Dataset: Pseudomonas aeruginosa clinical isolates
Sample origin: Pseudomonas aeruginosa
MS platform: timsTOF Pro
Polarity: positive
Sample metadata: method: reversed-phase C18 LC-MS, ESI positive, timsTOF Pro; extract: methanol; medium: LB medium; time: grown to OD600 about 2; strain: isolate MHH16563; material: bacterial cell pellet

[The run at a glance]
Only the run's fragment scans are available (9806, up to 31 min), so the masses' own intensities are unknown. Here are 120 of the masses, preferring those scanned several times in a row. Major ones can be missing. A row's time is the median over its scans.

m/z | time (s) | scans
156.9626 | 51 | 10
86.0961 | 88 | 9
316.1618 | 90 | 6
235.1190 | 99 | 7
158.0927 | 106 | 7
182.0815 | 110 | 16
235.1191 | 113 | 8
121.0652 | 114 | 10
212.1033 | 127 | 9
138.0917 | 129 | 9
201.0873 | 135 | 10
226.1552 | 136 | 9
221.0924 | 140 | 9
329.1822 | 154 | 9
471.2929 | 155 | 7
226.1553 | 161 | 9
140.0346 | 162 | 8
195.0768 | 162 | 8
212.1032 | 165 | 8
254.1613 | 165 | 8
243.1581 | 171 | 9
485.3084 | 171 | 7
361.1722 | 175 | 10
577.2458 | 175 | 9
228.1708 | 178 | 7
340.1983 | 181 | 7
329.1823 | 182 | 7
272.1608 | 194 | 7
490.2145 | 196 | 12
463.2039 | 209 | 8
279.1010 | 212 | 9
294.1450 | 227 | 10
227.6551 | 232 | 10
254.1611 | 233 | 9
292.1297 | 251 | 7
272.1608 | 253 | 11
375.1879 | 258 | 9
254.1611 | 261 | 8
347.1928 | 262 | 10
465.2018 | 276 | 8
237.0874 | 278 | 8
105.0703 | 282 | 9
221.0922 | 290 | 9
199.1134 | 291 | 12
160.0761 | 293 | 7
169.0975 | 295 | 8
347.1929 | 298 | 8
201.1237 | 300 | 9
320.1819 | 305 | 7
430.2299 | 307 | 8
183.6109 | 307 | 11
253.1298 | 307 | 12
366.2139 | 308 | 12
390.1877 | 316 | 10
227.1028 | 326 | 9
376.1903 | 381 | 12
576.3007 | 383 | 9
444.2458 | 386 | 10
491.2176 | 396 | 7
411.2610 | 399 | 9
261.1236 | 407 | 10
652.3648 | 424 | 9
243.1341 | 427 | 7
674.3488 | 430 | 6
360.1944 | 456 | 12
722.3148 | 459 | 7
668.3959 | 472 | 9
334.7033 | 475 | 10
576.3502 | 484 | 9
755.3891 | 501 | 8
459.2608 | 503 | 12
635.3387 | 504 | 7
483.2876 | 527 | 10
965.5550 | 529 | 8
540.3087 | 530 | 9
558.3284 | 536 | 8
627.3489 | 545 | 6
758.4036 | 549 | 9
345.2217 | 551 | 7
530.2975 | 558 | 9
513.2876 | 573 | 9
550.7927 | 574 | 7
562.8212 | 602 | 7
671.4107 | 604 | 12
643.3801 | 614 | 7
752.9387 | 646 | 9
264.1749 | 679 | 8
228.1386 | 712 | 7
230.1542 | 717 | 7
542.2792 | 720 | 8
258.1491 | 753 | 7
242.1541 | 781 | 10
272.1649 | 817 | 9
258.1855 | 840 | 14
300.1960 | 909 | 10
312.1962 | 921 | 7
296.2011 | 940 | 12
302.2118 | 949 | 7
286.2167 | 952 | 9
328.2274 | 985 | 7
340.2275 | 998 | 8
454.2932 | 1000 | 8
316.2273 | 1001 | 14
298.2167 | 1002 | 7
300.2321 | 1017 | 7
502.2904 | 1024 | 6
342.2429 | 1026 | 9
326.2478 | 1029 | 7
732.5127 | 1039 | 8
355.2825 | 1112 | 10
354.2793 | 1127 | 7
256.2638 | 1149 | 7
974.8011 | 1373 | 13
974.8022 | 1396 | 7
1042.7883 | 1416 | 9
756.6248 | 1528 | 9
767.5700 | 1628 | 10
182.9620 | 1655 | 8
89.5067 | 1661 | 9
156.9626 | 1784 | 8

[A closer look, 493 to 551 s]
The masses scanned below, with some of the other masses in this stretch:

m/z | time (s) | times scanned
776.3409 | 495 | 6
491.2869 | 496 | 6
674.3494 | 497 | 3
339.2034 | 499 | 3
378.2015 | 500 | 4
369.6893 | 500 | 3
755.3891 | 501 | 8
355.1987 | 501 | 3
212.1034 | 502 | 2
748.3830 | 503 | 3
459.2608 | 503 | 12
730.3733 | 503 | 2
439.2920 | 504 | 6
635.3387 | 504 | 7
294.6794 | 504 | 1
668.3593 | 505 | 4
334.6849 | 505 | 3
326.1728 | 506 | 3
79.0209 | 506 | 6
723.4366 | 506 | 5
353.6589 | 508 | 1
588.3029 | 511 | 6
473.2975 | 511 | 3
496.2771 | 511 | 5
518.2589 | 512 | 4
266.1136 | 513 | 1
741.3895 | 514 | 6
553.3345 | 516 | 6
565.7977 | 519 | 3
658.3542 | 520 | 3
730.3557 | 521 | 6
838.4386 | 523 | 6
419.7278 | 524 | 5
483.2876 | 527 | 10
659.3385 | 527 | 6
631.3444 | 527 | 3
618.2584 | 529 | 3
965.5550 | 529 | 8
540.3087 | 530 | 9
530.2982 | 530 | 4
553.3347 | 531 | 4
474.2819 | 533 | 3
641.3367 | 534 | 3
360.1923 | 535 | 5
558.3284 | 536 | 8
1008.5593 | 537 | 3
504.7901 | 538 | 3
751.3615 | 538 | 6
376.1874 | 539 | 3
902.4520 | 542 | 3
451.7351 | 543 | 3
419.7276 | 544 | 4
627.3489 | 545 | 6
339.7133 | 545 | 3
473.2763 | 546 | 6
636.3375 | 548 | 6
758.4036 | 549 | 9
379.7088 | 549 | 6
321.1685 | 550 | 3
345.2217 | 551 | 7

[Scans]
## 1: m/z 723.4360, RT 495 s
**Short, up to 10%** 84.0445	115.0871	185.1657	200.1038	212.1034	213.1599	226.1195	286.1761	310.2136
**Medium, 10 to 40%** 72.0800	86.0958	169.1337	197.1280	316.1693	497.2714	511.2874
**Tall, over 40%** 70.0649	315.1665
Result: By mass alone: 169.1337 C9H17N2O+, 115.0871 C5H11N2O+, 84.0445 C4H6NO+, 70.0649 C4H8N+. No confident formula. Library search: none.

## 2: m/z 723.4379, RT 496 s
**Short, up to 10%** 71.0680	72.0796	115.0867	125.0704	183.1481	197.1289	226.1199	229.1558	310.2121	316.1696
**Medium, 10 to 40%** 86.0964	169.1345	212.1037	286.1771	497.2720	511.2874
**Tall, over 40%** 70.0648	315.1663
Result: By mass alone: 169.1345 C9H17N2O+, 115.0867 C5H11N2O+, 86.0964 C5H12N+, 70.0648 C4H8N+. No confident formula. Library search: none.

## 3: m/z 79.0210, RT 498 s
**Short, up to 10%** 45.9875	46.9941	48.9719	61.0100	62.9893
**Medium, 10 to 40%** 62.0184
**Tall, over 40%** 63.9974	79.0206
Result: [M+H]+ of C2H6OS, probably Dimethyl sulfoxide, C[S+](C)[O-]. (p = 0.78).
Possible structures for C2H6OS [M+H]+ (probability):
Dimethyl sulfoxide, C[S+](C)[O-] 0.78
none of these 0.22
Assigned peaks:
46.9941: CH3S+ loss of CH4O
61.0100: C2H5S+ loss of H2O
62.9893: CH3OS+ loss of CH4
79.0206: C2H7OS+ precursor

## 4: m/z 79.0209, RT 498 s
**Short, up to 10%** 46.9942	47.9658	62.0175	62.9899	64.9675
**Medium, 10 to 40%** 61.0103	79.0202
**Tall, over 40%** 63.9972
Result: [M+H]+ of C2H6OS, probably Dimethyl sulfoxide, C[S+](C)[O-]. (p = 0.78).
Possible structures for C2H6OS [M+H]+ (probability):
Dimethyl sulfoxide, C[S+](C)[O-] 0.78
none of these 0.22
Assigned peaks:
46.9942: CH3S+ loss of CH4O
61.0103: C2H5S+ loss of H2O
62.9899: CH3OS+ loss of CH4

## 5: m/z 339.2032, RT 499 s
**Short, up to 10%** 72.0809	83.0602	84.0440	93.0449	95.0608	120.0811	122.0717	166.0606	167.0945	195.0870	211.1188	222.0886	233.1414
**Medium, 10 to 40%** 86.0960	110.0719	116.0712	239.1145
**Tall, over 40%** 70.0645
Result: By mass alone: 122.0717 C6H8N3+, 120.0811 C8H10N+, 116.0712 C5H10NO2+, 95.0608 C5H7N2+, 93.0449 C5H5N2+, 86.0960 C5H12N+, 83.0602 C4H7N2+. No confident formula. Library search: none.

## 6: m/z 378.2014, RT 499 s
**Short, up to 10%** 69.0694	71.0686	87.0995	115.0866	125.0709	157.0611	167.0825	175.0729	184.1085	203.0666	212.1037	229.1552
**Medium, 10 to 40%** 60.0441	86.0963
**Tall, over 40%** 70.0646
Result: By mass alone: 86.0963 C5H12N+, 70.0646 C4H8N+, 60.0441 C2H6NO+. No confident formula. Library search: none.

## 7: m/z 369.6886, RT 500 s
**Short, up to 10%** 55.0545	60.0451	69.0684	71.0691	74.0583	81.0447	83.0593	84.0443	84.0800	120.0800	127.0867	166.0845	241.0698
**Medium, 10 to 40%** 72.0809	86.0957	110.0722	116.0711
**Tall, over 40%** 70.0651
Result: By mass alone: 127.0867 C6H11N2O+, 116.0711 C5H10NO2+, 84.0443 C4H6NO+, 81.0447 C4H5N2+, 72.0809 C4H10N+, 70.0651 C4H8N+, 60.0451 C2H6NO+. No confident formula. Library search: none.

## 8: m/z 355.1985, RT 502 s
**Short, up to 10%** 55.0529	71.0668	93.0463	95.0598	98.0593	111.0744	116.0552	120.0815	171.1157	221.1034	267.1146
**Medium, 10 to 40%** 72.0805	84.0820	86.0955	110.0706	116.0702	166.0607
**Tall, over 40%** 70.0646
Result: By mass alone: 166.0607 C7H8N3O2+, 120.0815 C8H10N+, 116.0702 C5H10NO2+, 72.0805 C4H10N+, 70.0646 C4H8N+. No confident formula. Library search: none.

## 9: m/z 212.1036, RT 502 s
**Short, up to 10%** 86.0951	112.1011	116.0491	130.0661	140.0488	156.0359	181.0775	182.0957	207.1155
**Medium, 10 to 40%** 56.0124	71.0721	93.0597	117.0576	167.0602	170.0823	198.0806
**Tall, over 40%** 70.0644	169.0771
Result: Ion formula probably C9H14N3O3+. This scan alone may not settle the call. (p = 0.79).
Assigned peaks:
56.0124: C2H2NO+
70.0644: C4H8N+
116.0491: C8H6N+
117.0576: C8H7N+•

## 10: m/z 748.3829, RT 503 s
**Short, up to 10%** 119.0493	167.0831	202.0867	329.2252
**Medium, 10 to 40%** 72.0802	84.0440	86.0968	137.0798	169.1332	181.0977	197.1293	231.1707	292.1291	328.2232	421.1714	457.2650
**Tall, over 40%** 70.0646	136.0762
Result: By mass alone: 136.0762 C8H10NO+, 86.0968 C5H12N+, 84.0440 C4H6NO+, 70.0646 C4H8N+. No confident formula. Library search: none.

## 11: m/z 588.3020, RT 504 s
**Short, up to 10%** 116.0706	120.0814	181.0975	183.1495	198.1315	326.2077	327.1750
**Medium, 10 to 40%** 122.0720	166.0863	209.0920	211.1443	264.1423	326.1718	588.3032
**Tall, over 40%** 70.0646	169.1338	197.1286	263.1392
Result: [M+H]+ of C29H41N5O8; a weak lead is CC(C)C(NC(=O)C1CCCN1)C(=O)NC(CCC(=O)O)C(=O)N1CCCC1C(=O)NC(Cc1ccccc1)C(=O)O or something close to it. (p = 0.50).
Assigned peaks:
70.0646: C4H8N+
116.0706: C5H10NO2+
120.0814: C8H10N+
122.0720: C6H8N3+
166.0863: C9H12NO2+
169.1338: C9H17N2O+
181.0975: C9H13N2O2+
183.1495: C10H19N2O+
197.1286: C10H17N2O2+
209.0920: C10H13N2O3+
211.1443: C11H19N2O2+
263.1392: C14H19N2O3+
326.1718: C15H24N3O5+
326.2077: C16H28N3O4+
588.3032: C29H42N5O8+ precursor

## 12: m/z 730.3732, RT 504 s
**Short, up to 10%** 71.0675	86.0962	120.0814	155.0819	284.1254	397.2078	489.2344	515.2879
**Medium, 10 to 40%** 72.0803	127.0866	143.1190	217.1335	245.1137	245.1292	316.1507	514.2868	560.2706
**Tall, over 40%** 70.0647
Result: By mass alone: 155.0819 C7H11N2O2+, 127.0866 C6H11N2O+, 120.0814 C8H10N+, 86.0962 C5H12N+, 72.0803 C4H10N+, 70.0647 C4H8N+. Ranked ion formulas (unconfirmed): C32H57N3NaO14+ 0.11. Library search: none.

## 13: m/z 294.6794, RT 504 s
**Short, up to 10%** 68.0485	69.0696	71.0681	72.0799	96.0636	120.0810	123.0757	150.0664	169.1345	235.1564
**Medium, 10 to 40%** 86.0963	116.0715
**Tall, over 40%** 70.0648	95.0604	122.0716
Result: By mass alone: 86.0963 C5H12N+, 70.0648 C4H8N+. No confident formula. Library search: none.

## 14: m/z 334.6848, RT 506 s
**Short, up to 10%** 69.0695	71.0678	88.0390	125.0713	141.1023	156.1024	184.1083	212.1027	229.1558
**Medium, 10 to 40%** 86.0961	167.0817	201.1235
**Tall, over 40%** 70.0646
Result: By mass alone: 125.0713 C6H9N2O+, 88.0390 C3H6NO2+, 86.0961 C5H12N+, 69.0695 C5H9+. No confident formula. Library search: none.

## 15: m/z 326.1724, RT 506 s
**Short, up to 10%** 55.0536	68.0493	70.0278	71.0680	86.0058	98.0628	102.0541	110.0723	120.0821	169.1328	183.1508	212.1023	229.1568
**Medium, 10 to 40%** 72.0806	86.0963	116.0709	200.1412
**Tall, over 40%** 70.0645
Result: By mass alone: 116.0709 C5H10NO2+, 86.0963 C5H12N+, 72.0806 C4H10N+, 68.0493 C4H6N+. No confident formula. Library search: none.

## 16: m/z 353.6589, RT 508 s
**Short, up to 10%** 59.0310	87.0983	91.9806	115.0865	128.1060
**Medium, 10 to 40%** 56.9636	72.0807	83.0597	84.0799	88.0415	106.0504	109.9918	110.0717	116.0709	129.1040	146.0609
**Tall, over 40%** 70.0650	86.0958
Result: By mass alone: 116.0709 C5H10NO2+, 115.0865 C5H11N2O+, 110.0717 C5H8N3+, 106.0504 C3H8NO3+, 72.0807 C4H10N+, 70.0650 C4H8N+. No confident formula. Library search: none.

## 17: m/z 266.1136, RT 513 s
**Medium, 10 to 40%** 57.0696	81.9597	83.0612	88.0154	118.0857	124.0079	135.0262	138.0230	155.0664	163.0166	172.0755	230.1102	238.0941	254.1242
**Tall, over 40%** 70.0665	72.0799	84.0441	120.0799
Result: By mass alone: 84.0441 C4H6NO+, 83.0612 C4H7N2+, 57.0696 C4H9+. No confident formula. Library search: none.

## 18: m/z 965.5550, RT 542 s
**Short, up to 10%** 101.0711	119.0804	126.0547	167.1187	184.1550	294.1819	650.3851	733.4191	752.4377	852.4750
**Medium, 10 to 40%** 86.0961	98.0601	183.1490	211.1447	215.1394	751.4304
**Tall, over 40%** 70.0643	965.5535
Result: By mass alone: 167.1187 C9H15N2O+, 98.0601 C5H8NO+, 86.0961 C5H12N+. No confident formula. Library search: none.

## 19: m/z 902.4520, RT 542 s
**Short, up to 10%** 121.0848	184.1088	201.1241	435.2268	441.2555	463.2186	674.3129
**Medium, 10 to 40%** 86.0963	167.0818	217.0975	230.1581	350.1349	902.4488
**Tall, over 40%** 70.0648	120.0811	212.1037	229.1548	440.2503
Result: By mass alone: 167.0818 C8H11N2O2+, 120.0811 C8H10N+, 86.0963 C5H12N+, 70.0648 C4H8N+. No confident formula. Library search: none.

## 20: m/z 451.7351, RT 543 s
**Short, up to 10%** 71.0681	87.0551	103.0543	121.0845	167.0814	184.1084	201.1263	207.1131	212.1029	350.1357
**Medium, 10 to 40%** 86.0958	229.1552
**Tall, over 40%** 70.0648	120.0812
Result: By mass alone: 120.0812 C8H10N+, 70.0648 C4H8N+. No confident formula. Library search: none.

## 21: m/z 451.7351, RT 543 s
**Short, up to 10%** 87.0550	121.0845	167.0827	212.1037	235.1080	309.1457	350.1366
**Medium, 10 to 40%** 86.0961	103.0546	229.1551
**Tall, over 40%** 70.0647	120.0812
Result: By mass alone: 120.0812 C8H10N+, 103.0546 C8H7+, 87.0550 C3H7N2O+, 86.0961 C5H12N+, 70.0647 C4H8N+. No confident formula. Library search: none.

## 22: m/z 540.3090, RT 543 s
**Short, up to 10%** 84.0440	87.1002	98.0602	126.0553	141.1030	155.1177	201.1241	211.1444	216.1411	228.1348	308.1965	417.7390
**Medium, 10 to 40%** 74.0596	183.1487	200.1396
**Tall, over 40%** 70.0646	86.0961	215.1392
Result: By mass alone: 141.1030 C7H13N2O+, 126.0553 C6H8NO2+, 98.0602 C5H8NO+, 86.0961 C5H12N+, 84.0440 C4H6NO+, 74.0596 C3H8NO+, 70.0646 C4H8N+. No confident formula. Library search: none.

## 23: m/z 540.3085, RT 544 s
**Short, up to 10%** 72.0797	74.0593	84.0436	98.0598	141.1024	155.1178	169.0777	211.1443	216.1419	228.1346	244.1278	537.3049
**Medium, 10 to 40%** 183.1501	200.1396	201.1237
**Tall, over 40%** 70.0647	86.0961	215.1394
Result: By mass alone: 141.1024 C7H13N2O+, 86.0961 C5H12N+, 70.0647 C4H8N+. No confident formula. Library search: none.

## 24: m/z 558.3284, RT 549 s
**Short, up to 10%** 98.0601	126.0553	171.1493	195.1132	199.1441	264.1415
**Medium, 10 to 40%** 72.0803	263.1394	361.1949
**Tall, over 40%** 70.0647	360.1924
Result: [M+H]+ of C29H43N5O6; probably CC(C)C(N)C(=O)NC(C(=O)N1CCCC1C(=O)N1CCCC1C(=O)NC(Cc1ccccc1)C(=O)O)C(C)C or a near isomer. (p = 0.78). Class: Polypeptides.
Assigned peaks:
70.0647: C4H8N+
72.0803: C4H10N+
98.0601: C5H8NO+
126.0553: C6H8NO2+
171.1493: C9H19N2O+
199.1441: C10H19N2O2+
263.1394: C14H19N2O3+
360.1924: C19H26N3O4+

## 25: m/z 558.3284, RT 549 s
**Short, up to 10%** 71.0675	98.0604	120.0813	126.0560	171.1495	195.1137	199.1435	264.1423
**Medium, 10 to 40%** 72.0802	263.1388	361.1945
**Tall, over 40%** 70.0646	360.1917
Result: [M+H]+ of C29H43N5O6; probably CC(C)C(N)C(=O)NC(C(=O)N1CCCC1C(=O)N1CCCC1C(=O)NC(Cc1ccccc1)C(=O)O)C(C)C or a near isomer. (p = 0.78). Class: Polypeptides.
Assigned peaks:
70.0646: C4H8N+
72.0802: C4H10N+
98.0604: C5H8NO+
171.1495: C9H19N2O+
263.1388: C14H19N2O3+
360.1917: C19H26N3O4+

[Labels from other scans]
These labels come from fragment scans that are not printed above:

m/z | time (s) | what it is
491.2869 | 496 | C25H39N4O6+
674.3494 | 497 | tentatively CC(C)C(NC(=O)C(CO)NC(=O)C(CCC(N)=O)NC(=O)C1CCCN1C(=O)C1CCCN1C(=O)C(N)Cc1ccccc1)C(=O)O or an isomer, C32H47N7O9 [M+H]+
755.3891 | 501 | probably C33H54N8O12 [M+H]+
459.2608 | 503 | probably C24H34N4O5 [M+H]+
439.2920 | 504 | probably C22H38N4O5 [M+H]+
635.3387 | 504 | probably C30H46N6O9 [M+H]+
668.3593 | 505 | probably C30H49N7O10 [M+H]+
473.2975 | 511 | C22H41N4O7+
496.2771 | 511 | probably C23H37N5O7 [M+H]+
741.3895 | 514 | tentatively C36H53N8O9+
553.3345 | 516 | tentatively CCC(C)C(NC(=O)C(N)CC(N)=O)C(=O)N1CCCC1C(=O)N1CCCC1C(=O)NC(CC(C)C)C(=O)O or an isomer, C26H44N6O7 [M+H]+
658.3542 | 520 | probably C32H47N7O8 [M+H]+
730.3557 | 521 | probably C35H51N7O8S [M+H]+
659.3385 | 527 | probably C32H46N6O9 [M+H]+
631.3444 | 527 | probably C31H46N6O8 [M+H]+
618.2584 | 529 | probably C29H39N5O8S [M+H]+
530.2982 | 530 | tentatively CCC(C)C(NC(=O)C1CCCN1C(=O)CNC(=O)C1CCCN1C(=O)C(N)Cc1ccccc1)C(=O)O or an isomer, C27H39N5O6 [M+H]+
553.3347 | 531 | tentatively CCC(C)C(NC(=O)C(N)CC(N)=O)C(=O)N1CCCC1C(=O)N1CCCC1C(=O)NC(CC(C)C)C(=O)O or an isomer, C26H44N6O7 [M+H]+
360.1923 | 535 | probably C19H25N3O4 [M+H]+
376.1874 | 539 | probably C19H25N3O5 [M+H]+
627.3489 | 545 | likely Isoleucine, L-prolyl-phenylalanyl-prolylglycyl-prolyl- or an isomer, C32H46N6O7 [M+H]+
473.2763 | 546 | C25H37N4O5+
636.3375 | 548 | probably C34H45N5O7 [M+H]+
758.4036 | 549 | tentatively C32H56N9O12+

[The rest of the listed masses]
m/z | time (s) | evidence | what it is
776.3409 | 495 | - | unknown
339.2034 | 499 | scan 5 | unknown
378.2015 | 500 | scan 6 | unknown
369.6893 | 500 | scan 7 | unknown
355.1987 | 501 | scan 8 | unknown
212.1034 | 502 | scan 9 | tentatively C9H14N3O3+
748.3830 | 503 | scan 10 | unknown
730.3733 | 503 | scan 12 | unknown
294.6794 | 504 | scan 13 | unknown
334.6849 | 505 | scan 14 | unknown
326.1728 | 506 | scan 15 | unknown
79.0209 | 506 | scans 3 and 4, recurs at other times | likely Dimethyl sulfoxide, C2H6OS [M+H]+, usually a lab contaminant (perhaps background, or a peak's tail)
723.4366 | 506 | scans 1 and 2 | unknown
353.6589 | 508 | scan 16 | unknown
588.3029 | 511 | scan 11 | tentatively CC(C)C(NC(=O)C1CCCN1)C(=O)NC(CCC(=O)O)C(=O)N1CCCC1C(=O)NC(Cc1ccccc1)C(=O)O or an isomer, C29H41N5O8 [M+H]+
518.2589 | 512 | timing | probably [M+Na]+ of the molecule that gives 496.2771 (C23H37N5O7)
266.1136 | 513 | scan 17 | unknown
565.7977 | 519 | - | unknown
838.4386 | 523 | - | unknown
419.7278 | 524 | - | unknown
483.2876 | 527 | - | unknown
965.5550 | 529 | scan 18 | unknown
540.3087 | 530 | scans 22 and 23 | unknown
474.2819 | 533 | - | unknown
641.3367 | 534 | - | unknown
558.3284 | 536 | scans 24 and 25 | likely CC(C)C(N)C(=O)NC(C(=O)N1CCCC1C(=O)N1CCCC1C(=O)NC(Cc1ccccc1)C(=O)O)C(C)C or an isomer, C29H43N5O6 [M+H]+
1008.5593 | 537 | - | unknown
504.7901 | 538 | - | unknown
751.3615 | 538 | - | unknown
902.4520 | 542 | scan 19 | unknown
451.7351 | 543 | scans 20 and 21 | unknown
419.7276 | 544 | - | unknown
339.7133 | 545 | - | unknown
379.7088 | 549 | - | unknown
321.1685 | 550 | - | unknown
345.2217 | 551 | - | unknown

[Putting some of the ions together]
- At 511 s, 2 masses probably come from one molecule, C23H37N5O7: 496.2771 [M+H]+ and 518.2589 [M+Na]+.